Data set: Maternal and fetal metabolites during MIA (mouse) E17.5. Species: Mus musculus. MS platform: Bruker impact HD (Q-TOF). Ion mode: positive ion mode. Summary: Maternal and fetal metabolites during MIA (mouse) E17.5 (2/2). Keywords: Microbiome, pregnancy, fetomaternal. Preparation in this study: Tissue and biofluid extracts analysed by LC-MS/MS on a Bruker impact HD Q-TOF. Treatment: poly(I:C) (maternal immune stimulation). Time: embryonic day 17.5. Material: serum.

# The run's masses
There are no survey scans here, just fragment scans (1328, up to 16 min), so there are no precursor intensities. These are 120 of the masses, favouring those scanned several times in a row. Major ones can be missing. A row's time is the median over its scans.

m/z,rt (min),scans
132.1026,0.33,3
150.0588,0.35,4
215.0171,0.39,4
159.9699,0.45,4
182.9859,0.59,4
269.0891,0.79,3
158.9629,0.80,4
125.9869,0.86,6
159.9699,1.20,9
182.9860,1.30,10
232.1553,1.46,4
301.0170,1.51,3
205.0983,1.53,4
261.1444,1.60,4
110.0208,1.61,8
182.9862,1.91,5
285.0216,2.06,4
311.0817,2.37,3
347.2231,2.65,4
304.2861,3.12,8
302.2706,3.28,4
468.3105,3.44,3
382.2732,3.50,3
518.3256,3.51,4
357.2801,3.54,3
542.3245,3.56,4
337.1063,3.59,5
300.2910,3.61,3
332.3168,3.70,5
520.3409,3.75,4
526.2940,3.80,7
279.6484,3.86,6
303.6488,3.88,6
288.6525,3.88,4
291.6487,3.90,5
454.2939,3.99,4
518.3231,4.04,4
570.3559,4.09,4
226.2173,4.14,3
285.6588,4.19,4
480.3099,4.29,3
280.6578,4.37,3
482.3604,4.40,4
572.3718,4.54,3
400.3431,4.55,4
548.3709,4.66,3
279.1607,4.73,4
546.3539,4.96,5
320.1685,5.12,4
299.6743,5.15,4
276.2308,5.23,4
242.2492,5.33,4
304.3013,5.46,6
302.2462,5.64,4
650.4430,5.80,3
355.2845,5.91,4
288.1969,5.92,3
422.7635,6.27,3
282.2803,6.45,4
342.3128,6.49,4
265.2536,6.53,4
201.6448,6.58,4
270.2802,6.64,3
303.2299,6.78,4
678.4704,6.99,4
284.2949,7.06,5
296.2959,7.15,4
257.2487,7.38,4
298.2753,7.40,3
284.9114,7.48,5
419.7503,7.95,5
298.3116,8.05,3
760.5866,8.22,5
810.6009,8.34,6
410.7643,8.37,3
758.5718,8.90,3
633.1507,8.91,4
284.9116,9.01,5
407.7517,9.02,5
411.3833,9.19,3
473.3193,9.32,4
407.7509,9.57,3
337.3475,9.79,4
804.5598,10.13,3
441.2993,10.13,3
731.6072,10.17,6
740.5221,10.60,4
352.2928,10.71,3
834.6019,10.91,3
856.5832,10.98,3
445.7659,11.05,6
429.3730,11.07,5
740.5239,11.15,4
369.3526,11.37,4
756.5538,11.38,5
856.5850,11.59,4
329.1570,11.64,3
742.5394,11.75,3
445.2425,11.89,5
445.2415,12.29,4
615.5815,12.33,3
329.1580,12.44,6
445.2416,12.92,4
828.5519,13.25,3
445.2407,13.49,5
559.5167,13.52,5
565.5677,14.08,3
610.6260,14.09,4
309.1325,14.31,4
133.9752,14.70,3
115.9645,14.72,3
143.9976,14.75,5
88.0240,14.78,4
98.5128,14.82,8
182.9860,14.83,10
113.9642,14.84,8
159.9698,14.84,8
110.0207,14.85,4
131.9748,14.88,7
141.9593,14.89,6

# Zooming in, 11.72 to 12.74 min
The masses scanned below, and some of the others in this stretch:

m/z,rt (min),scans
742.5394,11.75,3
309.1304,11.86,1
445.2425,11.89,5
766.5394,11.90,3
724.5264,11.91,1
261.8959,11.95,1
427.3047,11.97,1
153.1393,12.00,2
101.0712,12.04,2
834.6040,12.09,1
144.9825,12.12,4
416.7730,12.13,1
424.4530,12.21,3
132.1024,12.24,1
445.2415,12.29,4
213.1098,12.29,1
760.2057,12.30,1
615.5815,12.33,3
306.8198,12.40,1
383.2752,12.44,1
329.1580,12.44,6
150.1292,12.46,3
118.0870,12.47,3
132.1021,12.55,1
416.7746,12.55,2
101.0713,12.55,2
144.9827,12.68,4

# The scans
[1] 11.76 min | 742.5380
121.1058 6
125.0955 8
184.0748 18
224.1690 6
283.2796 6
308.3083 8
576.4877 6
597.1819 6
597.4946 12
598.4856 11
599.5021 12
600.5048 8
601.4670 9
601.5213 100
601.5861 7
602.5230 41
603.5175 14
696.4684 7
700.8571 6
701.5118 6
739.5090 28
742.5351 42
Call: Ion formula C41H77NO8P+; adduct and structure open. Likely class: Glycerophospholipids.
Peak assignments:
  m/z 125.0955 C8H13O+
  m/z 184.0748 C5H15NO4P+
  m/z 597.4946 C39H65O4+
  m/z 601.5213 C39H69O4+
  m/z 701.5118 C39H74O8P+ loss of C2H3N
  m/z 742.5351 C41H77NO8P+ precursor

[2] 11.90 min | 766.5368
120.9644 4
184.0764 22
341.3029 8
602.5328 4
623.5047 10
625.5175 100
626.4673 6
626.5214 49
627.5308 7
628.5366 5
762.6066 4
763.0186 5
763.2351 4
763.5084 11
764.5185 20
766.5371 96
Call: Ion formula C43H77NO8P+; adduct and structure open.

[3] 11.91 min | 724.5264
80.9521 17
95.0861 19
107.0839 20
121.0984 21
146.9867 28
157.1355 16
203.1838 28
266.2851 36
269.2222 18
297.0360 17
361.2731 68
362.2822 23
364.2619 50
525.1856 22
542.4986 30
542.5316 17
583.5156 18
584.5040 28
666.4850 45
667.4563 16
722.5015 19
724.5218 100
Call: No annotation.

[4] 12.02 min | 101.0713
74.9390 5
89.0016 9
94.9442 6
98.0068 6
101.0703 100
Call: Ion formula C4H9N2O+; adduct and structure open.

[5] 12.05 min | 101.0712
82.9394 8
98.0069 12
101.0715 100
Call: Ion formula probably C4H9N2O+.

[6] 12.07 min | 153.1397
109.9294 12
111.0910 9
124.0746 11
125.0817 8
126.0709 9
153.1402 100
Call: Ion formula probably C9H17N2+. This scan alone may not settle the call.

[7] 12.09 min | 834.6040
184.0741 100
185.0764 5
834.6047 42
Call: Lipid: PC 40:6 (C48H84NO8P, [M+H]+). Sum composition; the individual chains are not resolved.
Peak assignments:
  m/z 184.0741 C5H15NO4P+
  m/z 834.6047 C48H85NO8P+ precursor

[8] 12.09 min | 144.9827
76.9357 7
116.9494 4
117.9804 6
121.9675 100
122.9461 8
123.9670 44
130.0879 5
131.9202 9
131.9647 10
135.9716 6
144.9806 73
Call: Reads as inorganic or metal-containing ion.

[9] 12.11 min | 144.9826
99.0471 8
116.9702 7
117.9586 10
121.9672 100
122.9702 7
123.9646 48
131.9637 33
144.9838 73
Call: Reads as inorganic or metal-containing ion.

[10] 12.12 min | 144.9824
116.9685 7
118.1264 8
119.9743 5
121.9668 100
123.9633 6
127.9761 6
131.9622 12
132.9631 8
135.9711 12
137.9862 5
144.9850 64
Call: Reads as inorganic or metal-containing ion.

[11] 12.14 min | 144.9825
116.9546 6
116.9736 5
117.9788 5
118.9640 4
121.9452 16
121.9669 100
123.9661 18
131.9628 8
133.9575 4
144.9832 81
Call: Reads as inorganic or metal-containing ion.

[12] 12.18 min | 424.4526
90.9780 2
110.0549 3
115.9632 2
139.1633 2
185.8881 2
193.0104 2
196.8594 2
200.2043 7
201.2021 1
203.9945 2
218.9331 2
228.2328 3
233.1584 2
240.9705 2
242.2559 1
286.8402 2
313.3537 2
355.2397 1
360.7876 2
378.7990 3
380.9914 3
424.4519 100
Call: Ion formula probably C28H58NO+. This scan alone may not settle the call.

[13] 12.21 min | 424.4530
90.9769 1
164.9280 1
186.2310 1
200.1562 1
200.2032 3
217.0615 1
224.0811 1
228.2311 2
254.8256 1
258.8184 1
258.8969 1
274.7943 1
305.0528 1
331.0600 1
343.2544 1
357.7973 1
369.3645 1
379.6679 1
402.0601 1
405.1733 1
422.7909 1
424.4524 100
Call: Ion formula probably C28H58NO+. This scan alone may not settle the call.

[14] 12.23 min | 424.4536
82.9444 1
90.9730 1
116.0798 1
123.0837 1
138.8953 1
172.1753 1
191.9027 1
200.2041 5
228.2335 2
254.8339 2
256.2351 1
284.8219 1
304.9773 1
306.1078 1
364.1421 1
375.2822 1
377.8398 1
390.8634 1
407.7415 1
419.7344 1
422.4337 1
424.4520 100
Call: Ion formula probably C28H58NO+. This scan alone may not settle the call.

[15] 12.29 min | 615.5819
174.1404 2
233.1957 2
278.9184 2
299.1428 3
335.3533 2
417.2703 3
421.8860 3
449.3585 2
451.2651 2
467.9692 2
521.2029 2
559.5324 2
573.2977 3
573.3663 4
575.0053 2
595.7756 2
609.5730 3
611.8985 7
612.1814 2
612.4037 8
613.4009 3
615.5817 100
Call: Ion formula C38H76N2NaO2+; adduct and structure open. Another ion of the same compound would help confirm this.

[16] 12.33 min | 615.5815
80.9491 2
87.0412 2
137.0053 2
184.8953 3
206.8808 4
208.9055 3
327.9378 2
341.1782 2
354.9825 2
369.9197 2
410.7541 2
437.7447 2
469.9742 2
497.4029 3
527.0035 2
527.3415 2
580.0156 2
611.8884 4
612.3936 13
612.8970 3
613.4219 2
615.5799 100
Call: Ion formula probably C38H76N2NaO2+. Another ion of the same compound would help confirm this.

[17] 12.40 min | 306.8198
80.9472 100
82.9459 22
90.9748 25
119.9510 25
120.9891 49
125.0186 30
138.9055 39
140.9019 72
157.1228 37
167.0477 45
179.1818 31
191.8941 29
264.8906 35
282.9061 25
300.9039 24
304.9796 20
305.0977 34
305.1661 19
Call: Reads as inorganic or metal-containing ion. This scan alone may not settle the call.

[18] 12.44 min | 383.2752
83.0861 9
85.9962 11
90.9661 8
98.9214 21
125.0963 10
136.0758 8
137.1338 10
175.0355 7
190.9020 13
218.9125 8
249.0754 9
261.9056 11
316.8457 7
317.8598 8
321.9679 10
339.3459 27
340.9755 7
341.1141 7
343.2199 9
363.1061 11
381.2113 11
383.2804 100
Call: Not annotated.

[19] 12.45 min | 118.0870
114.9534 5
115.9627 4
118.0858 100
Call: Ion formula probably C5H12NO2+.

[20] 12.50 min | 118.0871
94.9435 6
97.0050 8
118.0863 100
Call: Ion formula probably C5H12NO2+. This scan alone may not settle the call.

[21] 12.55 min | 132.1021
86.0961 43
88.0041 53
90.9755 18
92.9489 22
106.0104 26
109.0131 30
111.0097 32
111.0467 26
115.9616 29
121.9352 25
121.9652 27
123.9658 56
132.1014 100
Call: Ion C6H14NO2+, likely [M+H]+ of C6H13NO2; structure open. Some main peaks are unassigned, so the spectrum may be mixed.

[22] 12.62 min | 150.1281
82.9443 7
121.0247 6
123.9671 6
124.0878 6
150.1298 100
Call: Ion formula probably C10H16N+. This scan alone may not settle the call.

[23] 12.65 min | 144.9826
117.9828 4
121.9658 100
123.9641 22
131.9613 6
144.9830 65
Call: Reads as inorganic or metal-containing ion.

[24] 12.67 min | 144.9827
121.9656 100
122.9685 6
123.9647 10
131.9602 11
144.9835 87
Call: Reads as inorganic or metal-containing ion.

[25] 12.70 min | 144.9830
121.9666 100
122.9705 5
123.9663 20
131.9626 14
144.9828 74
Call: Reads as inorganic or metal-containing ion.

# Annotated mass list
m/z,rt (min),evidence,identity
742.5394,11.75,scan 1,C41H77NO8P+
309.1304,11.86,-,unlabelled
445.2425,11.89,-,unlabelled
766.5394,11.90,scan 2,probably C43H77NO8P+
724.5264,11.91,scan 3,unlabelled
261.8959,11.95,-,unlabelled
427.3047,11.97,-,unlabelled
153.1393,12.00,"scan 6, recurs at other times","tentatively C9H17N2+ (perhaps background, or a peak's tail)"
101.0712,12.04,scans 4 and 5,probably C4H9N2O+
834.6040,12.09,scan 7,"PC 40:6, C48H84NO8P [M+H]+"
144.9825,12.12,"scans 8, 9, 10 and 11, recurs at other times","probably an inorganic or metal-containing ion (perhaps background, or a peak's tail)"
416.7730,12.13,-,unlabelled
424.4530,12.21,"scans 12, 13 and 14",tentatively C28H58NO+
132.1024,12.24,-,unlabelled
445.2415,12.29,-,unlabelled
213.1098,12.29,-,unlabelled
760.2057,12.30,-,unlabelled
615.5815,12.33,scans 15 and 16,probably C38H76N2NaO2+
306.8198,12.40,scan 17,probably an inorganic or metal-containing ion
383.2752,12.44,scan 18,unlabelled
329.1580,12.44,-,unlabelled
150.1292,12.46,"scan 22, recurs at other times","tentatively C10H16N+ (perhaps background, or a peak's tail)"
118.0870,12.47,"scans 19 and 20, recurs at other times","tentatively C5H12NO2+ (perhaps background, or a peak's tail)"
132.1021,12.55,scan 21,probably C6H13NO2 [M+H]+ (the spectrum may be mixed)
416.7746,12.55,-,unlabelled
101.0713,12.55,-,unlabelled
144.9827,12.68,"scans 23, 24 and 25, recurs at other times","probably an inorganic or metal-containing ion (perhaps background, or a peak's tail)"